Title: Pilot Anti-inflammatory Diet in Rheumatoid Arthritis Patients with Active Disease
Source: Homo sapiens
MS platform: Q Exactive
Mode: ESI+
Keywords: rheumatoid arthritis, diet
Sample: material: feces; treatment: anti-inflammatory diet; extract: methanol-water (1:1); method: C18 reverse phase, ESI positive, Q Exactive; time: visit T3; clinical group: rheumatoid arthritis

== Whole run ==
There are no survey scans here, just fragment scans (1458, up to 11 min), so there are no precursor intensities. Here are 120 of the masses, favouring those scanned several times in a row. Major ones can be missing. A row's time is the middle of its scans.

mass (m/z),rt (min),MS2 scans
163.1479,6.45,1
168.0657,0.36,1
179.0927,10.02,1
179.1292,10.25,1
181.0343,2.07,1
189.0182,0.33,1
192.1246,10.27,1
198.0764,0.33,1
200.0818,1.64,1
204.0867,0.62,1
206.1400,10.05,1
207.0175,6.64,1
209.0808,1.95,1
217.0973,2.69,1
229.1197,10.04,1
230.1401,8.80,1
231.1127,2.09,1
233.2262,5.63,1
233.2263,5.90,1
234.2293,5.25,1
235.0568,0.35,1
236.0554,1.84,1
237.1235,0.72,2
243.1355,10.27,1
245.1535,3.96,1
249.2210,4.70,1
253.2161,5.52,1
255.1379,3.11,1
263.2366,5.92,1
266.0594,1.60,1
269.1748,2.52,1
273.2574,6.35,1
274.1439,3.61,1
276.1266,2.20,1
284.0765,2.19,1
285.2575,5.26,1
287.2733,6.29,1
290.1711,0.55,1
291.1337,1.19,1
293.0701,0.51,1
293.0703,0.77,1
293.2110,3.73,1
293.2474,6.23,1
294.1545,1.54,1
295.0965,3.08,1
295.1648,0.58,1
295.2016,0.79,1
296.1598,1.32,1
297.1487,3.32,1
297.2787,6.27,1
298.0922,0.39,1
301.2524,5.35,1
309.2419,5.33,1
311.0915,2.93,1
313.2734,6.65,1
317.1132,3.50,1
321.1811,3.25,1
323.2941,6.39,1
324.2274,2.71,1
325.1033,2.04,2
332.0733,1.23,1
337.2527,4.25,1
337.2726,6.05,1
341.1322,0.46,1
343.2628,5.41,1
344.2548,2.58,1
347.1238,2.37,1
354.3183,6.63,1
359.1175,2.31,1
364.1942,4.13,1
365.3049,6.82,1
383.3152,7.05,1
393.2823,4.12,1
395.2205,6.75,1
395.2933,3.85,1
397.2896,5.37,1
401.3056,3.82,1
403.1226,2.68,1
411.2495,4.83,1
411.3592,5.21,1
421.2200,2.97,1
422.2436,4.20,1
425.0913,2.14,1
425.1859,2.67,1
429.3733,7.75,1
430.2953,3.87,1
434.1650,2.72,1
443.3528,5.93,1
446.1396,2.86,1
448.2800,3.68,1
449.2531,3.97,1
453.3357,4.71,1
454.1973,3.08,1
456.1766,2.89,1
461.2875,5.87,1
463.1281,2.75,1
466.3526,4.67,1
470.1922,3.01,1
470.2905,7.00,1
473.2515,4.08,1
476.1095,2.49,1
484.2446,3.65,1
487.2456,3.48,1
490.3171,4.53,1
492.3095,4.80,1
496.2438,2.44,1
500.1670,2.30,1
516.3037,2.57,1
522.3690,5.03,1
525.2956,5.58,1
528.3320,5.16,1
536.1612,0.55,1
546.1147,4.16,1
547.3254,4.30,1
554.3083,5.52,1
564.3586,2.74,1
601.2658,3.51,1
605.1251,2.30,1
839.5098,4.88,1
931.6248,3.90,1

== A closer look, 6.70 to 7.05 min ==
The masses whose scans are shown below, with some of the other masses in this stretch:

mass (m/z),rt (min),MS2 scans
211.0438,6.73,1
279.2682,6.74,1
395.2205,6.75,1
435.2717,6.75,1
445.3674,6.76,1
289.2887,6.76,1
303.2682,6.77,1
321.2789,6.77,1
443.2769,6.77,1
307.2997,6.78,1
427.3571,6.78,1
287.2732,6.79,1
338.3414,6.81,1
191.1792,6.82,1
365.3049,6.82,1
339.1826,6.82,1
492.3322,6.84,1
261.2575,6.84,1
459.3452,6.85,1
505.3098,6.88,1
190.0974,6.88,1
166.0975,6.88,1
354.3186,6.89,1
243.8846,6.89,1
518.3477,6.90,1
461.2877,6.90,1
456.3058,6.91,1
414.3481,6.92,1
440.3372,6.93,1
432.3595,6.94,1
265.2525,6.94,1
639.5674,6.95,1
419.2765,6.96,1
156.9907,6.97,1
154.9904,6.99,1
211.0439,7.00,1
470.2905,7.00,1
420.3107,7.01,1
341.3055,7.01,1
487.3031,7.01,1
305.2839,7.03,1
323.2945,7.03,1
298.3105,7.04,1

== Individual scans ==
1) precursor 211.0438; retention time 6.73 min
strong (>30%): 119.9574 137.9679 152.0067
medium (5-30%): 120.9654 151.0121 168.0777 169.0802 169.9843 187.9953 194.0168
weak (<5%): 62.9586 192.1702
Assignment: Ranked ion formulas (unconfirmed): C6H16BrN2O+, score 0.19.

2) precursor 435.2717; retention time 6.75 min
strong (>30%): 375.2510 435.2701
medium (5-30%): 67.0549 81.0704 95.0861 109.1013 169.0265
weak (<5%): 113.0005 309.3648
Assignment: Ion C23H40NaO6+, likely [M+Na]+ of C23H40O6; structure open. Confidence 0.97.
Peak formulas, by exact mass: 67.0549 C5H7+ | 81.0704 C6H9+ | 95.0861 C7H11+ | 109.1013 C8H13+ | 375.2510 C21H36NaO4+ | 435.2701 precursor
Ranked candidates for C23H40O6 [M+Na]+: 2,4-diacetyloxyheptadec-16-enyl acetate, C=CCCCCCCCCCCCC(CC(COC(C)=O)OC(C)=O)OC(C)=O 0.24 | something else 0.76

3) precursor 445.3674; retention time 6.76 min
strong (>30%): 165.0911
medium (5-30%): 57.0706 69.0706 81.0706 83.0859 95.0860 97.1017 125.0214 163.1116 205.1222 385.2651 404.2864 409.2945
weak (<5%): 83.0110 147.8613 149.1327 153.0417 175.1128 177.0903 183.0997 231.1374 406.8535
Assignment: Ion C29H49O3+, likely [M+H]+ of C29H48O3; structure open. Confidence 0.72.
Peak formulas, by exact mass: 57.0706 C4H9+ | 69.0706 C5H9+ | 81.0706 C6H9+ | 83.0859 C6H11+ | 95.0860 C7H11+ | 97.1017 C7H13+ | 149.1327 C11H17+ | 163.1116 C11H15O+ | 165.0911 C10H13O2+ | 175.1128 C12H15O+ | 205.1222 C13H17O2+ | 231.1374 C15H19O2+
Ranked candidates for C29H48O3 [M+H]+: Cc1c(C)c2c(c(C)c1O)CC(=O)C(C)(CCCC(C)CCCC(C)CCCC(C)C)O2 0.13 | Cc1c(C)c2c(c(C)c1O)CCC(C)(CCCC(C)CCCC(C)CCCC1(C)CO1)O2 (in silico) 0.03 | something else 0.84

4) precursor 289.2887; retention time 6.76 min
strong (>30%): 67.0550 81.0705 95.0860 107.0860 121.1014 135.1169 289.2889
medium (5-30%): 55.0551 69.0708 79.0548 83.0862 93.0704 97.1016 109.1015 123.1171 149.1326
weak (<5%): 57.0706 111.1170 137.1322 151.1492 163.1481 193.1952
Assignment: The ion is C21H37+. Confidence 1.00.
Peak formulas, by exact mass: 55.0551 C4H7+ | 57.0706 C4H9+ | 67.0550 C5H7+ | 69.0708 C5H9+ | 79.0548 C6H7+ | 81.0705 C6H9+ | 83.0862 C6H11+ | 93.0704 C7H9+ | 95.0860 C7H11+ | 97.1016 C7H13+ | 107.0860 C8H11+ | 109.1015 C8H13+ | 111.1170 C8H15+ | 121.1014 C9H13+ | 123.1171 C9H15+ | 135.1169 C10H15+ | 137.1322 C10H17+ | 149.1326 C11H17+ | 151.1492 C11H19+ | 163.1481 C12H19+ | 193.1952 C14H25+ | 289.2889 precursor
Ranked candidates for C21H38O [M+H-H2O]+: 2-ethyl-3-[(2Z,5Z)-heptadeca-2,5-dienyl]oxirane, CCCCCCCCCCCC=CCC=CCC1OC1CC 0.07 | CCC=CCC=CCC=CC(O)CCCCCCCCCC (in silico) 0.06 | 14-methylicos-3-en-1-yn-5-ol, C#CC=CC(O)CCCCCCCCC(C)CCCCCC 0.04 | 19-methylicos-3-en-1-yn-5-ol, C#CC=CC(O)CCCCCCCCCCCCCC(C)C 0.03 | something else 0.80

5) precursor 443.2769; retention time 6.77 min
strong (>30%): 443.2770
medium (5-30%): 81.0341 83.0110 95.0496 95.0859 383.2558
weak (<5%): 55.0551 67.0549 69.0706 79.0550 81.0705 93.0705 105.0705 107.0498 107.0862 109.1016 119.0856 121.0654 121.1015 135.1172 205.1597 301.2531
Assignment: Ion C25H40NaO5+, likely [M+Na]+ of C25H40O5; structure open. Confidence 0.99.
Peak formulas, by exact mass: 55.0551 C4H7+ | 67.0549 C5H7+ | 69.0706 C5H9+ | 79.0550 C6H7+ | 81.0341 C5H5O+ | 81.0705 C6H9+ | 83.0110 C2H4NaO2+ | 93.0705 C7H9+ | 95.0496 C6H7O+ | 95.0859 C7H11+ | 105.0705 C8H9+ | 107.0498 C7H7O+ | 107.0862 C8H11+ | 109.1016 C8H13+ | 119.0856 C9H11+ | 121.0654 C8H9O+ | 121.1015 C9H13+ | 135.1172 C10H15+ | 205.1597 C14H21O+ | 301.2531 C21H33O+ | 383.2558 C23H36NaO3+ | 443.2770 precursor

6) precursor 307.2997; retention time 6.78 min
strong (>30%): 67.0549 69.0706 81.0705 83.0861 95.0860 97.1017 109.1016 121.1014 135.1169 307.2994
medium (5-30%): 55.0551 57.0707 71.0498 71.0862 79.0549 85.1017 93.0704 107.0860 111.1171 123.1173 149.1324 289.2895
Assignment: The ion is C21H39O+. Confidence 0.99.
Peak formulas, by exact mass: 55.0551 C4H7+ | 57.0707 C4H9+ | 67.0549 C5H7+ | 69.0706 C5H9+ | 71.0498 C4H7O+ | 71.0862 C5H11+ | 79.0549 C6H7+ | 81.0705 C6H9+ | 83.0861 C6H11+ | 85.1017 C6H13+ | 93.0704 C7H9+ | 95.0860 C7H11+ | 97.1017 C7H13+ | 107.0860 C8H11+ | 109.1016 C8H13+ | 111.1171 C8H15+ | 121.1014 C9H13+ | 123.1173 C9H15+ | 135.1169 C10H15+ | 149.1324 C11H17+ | 289.2895 C21H37+ | 307.2994 precursor

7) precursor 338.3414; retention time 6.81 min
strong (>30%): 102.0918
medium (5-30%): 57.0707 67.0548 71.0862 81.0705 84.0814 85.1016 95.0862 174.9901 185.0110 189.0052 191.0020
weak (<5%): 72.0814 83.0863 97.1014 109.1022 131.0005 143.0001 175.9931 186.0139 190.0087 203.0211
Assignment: Ion formula probably C22H44NO+. Confidence 0.80.
Peak formulas, by exact mass: 57.0707 C4H9+ | 67.0548 C5H7+ | 71.0862 C5H11+ | 81.0705 C6H9+ | 83.0863 C6H11+ | 84.0814 C5H10N+ | 85.1016 C6H13+ | 95.0862 C7H11+ | 102.0918 C5H12NO+ | 109.1022 C8H13+

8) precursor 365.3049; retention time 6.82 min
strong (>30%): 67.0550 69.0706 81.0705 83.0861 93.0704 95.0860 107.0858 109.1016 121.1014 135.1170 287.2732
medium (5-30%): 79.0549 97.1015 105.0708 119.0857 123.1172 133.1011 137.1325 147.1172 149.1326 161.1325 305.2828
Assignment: The ion is C23H41O3+. Confidence 1.00.
Peak formulas, by exact mass: 67.0550 C5H7+ | 69.0706 C5H9+ | 79.0549 C6H7+ | 81.0705 C6H9+ | 83.0861 C6H11+ | 93.0704 C7H9+ | 95.0860 C7H11+ | 97.1015 C7H13+ | 105.0708 C8H9+ | 107.0858 C8H11+ | 109.1016 C8H13+ | 119.0857 C9H11+ | 121.1014 C9H13+ | 123.1172 C9H15+ | 133.1011 C10H13+ | 135.1170 C10H15+ | 137.1325 C10H17+ | 147.1172 C11H15+ | 149.1326 C11H17+ | 161.1325 C12H17+ | 287.2732 C21H35+

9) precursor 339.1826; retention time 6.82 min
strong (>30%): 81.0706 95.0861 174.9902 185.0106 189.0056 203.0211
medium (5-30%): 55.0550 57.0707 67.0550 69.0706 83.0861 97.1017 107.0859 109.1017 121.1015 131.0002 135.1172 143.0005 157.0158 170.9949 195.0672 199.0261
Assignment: Small ions: 135.1172 C10H15+, 121.1015 C9H13+, 109.1017 C8H13+, 107.0859 C8H11+, 97.1017 C7H13+, 95.0861 C7H11+, 83.0861 C6H11+, 81.0706 C6H9+, 69.0706 C5H9+, 67.0550 C5H7+.

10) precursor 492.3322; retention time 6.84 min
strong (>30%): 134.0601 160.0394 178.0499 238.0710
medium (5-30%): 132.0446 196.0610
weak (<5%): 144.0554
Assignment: The ion is best explained as C28H46NO6+.
Peak formulas, by exact mass: 132.0446 C8H6NO+ | 134.0601 C8H8NO+ | 160.0394 C9H6NO2+ | 178.0499 C9H8NO3+ | 196.0610 C9H10NO4+ | 238.0710 C11H12NO5+

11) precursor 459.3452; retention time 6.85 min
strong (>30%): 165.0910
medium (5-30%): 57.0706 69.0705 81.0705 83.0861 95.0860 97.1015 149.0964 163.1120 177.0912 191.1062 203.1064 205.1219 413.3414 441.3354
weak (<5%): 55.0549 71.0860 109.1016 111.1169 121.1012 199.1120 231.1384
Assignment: Ion C29H47O4+, likely [M+H]+ of C29H46O4; structure open. Confidence 0.72.
Peak formulas, by exact mass: 57.0706 C4H9+ | 69.0705 C5H9+ | 81.0705 C6H9+ | 83.0861 C6H11+ | 95.0860 C7H11+ | 97.1015 C7H13+ | 149.0964 C10H13O+ | 163.1120 C11H15O+ | 165.0910 C10H13O2+ | 177.0912 C11H13O2+ | 191.1062 C12H15O2+ | 199.1120 C14H15O+ | 203.1064 C13H15O2+ | 205.1219 C13H17O2+ | 231.1384 C15H19O2+ | 413.3414 C28H45O2+ | 441.3354 C29H45O3+
Ranked candidates for C29H46O4 [M+H]+: CC(=CCCC(C)CCCC(C)CCCC1(C)CCc2c(C)c(O)c(C)c(C)c2O1)C(=O)O (in silico) 0.14 | Cc1c(C)c2c(c(C=O)c1O)CCC(C)(C(=O)CCC(C)CCCC(C)CCCC(C)C)O2 0.10 | something else 0.76

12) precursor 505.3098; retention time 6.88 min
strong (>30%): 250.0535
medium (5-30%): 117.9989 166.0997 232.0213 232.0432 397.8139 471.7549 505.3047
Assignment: Ranked ion formulas (unconfirmed): C28H45N2O4S+, score 0.13.

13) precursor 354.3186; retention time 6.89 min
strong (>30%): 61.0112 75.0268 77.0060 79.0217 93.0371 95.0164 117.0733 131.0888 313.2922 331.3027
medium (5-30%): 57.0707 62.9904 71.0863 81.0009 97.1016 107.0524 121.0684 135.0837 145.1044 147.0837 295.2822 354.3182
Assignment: Small ions: 97.1016 C7H13+, 71.0863 C5H11+.

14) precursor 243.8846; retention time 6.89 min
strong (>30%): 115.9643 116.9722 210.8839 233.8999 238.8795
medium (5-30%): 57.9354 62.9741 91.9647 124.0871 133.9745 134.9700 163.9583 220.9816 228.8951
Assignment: Reads as inorganic or metal-containing ion. Confidence 0.80.

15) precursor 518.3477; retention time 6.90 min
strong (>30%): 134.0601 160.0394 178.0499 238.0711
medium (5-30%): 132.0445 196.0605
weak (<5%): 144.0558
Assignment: Formula only (level 4): ion C30H48NO6+; adduct uncertain.
Peak formulas, by exact mass: 132.0445 C8H6NO+ | 134.0601 C8H8NO+ | 160.0394 C9H6NO2+ | 178.0499 C9H8NO3+ | 196.0605 C9H10NO4+ | 238.0711 C11H12NO5+

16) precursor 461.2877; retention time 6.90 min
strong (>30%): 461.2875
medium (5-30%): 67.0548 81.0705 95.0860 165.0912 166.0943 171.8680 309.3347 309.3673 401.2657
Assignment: Ion C25H42NaO6+, likely [M+Na]+ of C25H42O6; structure open. Confidence 0.91.
Peak formulas, by exact mass: 67.0548 C5H7+ | 81.0705 C6H9+ | 95.0860 C7H11+ | 165.0912 C10H13O2+ | 401.2657 C23H38NaO4+ | 461.2875 precursor

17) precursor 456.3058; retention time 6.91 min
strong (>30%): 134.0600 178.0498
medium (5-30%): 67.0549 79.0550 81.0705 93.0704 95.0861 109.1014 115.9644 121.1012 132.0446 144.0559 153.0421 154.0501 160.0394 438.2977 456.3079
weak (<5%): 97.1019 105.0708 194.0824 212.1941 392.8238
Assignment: Small ions: 154.0501 C7H8NO3+, 144.0559 C8H6N3+, 121.1012 C9H13+, 109.1014 C8H13+, 95.0861 C7H11+, 93.0704 C7H9+, 81.0705 C6H9+, 79.0550 C6H7+, 67.0549 C5H7+.

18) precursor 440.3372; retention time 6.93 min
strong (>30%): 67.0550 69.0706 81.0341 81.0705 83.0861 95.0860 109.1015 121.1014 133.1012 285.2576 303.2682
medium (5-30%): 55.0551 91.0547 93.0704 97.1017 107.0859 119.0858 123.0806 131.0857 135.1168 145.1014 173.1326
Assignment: The ion is C25H46NO5+. Confidence 0.98.
Peak formulas, by exact mass: 55.0551 C4H7+ | 67.0550 C5H7+ | 69.0706 C5H9+ | 81.0341 C5H5O+ | 81.0705 C6H9+ | 83.0861 C6H11+ | 91.0547 C7H7+ | 93.0704 C7H9+ | 95.0860 C7H11+ | 97.1017 C7H13+ | 107.0859 C8H11+ | 109.1015 C8H13+ | 119.0858 C9H11+ | 121.1014 C9H13+ | 123.0806 C8H11O+ | 131.0857 C10H11+ | 133.1012 C10H13+ | 135.1168 C10H15+ | 145.1014 C11H13+ | 173.1326 C13H17+ | 303.2682 C21H35O+

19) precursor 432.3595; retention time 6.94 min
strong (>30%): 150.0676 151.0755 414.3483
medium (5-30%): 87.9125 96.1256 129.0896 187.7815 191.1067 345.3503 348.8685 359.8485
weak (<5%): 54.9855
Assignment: Ranked ion formulas (unconfirmed): C26H46N3O2+, score 0.51. The first would be C26H45N3O2 as [M+H]+. If C26H46N3O2+: fragments: 414.3483 C26H44N3O+, 191.1067 C12H15O2+, 151.0755 C9H11O2+.

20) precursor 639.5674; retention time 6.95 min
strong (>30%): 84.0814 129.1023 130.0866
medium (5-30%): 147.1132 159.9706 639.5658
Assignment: The ion is C38H75N2O5+. Confidence 0.93.
Peak formulas, by exact mass: 84.0814 C5H10N+ | 129.1023 C6H13N2O+ | 130.0866 C6H12NO2+ | 147.1132 C6H15N2O2+ | 639.5658 precursor

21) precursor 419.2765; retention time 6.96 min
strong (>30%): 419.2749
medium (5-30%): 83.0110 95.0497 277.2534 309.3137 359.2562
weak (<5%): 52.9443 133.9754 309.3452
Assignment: Precursor loses C2H4O2 to 359.2562. Small ions: 95.0497 C6H7O+. Ranked ion formulas (unconfirmed): C23H40NaO5+, score 0.11.

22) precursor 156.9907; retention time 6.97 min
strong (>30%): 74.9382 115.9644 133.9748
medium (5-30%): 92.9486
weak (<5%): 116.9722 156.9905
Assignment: Reads as inorganic or metal-containing ion. Confidence 0.80.

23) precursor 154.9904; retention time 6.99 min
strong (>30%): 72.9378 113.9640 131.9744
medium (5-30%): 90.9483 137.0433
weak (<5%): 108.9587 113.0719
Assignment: Reads as inorganic or metal-containing ion. Confidence 0.80.

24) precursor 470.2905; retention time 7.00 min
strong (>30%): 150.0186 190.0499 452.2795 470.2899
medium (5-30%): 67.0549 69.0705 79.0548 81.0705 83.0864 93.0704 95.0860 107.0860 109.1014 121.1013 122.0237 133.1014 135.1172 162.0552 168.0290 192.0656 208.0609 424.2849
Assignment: Ion formula probably C28H40NO5+. Confidence 0.70.
Peak formulas, by exact mass: 67.0549 C5H7+ | 69.0705 C5H9+ | 79.0548 C6H7+ | 81.0705 C6H9+ | 83.0864 C6H11+ | 93.0704 C7H9+ | 95.0860 C7H11+ | 107.0860 C8H11+ | 109.1014 C8H13+ | 121.1013 C9H13+ | 122.0237 C6H4NO2+ | 133.1014 C10H13+ | 135.1172 C10H15+ | 150.0186 C7H4NO3+ | 162.0552 C9H8NO2+ | 168.0290 C7H6NO4+ | 190.0499 C10H8NO3+ | 192.0656 C10H10NO3+ | 208.0609 C10H10NO4+ | 424.2849 C27H38NO3+ | 452.2795 C28H38NO4+ | 470.2899 precursor

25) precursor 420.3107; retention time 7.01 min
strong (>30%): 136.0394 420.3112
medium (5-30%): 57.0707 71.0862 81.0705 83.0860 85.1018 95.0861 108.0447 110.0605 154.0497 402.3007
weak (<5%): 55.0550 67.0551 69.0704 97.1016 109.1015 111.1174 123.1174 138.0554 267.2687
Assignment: [M+H]+ of C25H41NO4; probably 2-hydroxy-5-(octadecanoylamino)benzoic acid, CCCCCCCCCCCCCCCCCC(=O)Nc1ccc(O)c(C(=O)O)c1 or a near isomer. Confidence 0.74. Likely class: Benzene and substituted derivatives.
Peak formulas, by exact mass: 57.0707 C4H9+ | 69.0704 C5H9+ | 71.0862 C5H11+ | 81.0705 C6H9+ | 83.0860 C6H11+ | 85.1018 C6H13+ | 95.0861 C7H11+ | 97.1016 C7H13+ | 108.0447 C6H6NO+ | 109.1015 C8H13+ | 110.0605 C6H8NO+ | 136.0394 C7H6NO2+ | 138.0554 C7H8NO2+ | 154.0497 C7H8NO3+ | 402.3007 C25H40NO3+ | 420.3112 precursor

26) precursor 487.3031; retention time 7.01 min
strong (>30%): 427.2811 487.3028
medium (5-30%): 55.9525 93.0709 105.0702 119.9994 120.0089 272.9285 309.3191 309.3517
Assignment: Ion formula probably C27H44NaO6+.

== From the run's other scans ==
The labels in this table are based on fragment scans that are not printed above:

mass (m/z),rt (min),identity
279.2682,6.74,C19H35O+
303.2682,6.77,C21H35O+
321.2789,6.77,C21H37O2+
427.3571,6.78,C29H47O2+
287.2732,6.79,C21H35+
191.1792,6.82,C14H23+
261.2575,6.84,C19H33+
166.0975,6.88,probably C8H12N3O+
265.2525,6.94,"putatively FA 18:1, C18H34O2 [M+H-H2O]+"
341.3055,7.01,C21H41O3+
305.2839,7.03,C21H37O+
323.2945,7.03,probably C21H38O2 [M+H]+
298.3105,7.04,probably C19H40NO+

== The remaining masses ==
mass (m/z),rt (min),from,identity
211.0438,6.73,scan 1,not assigned
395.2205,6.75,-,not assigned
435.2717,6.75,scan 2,probably C23H40O6 [M+Na]+
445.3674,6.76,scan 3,probably C29H48O3 [M+H]+
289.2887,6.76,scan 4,C21H37+
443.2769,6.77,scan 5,probably C25H40O5 [M+Na]+
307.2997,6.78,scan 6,C21H39O+
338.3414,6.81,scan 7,tentatively C22H44NO+
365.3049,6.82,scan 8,C23H41O3+
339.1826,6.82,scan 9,not assigned
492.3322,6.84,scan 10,C28H46NO6+
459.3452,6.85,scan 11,probably C29H46O4 [M+H]+
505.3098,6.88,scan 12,not assigned
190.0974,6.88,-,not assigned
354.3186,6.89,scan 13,not assigned
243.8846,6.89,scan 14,probably an inorganic or metal-containing ion
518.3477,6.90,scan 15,C30H48NO6+
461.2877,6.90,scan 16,probably C25H42O6 [M+Na]+
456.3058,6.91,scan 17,not assigned
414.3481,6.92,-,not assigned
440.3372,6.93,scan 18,C25H46NO5+
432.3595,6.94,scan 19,not assigned
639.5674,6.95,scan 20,C38H75N2O5+
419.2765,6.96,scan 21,not assigned
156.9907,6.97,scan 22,probably an inorganic or metal-containing ion
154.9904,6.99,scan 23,probably an inorganic or metal-containing ion
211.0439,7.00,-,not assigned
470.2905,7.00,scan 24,tentatively C28H40NO5+
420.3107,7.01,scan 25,"likely 2-hydroxy-5-(octadecanoylamino)benzoic acid or an isomer, C25H41NO4 [M+H]+"
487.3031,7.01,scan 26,tentatively C27H44NaO6+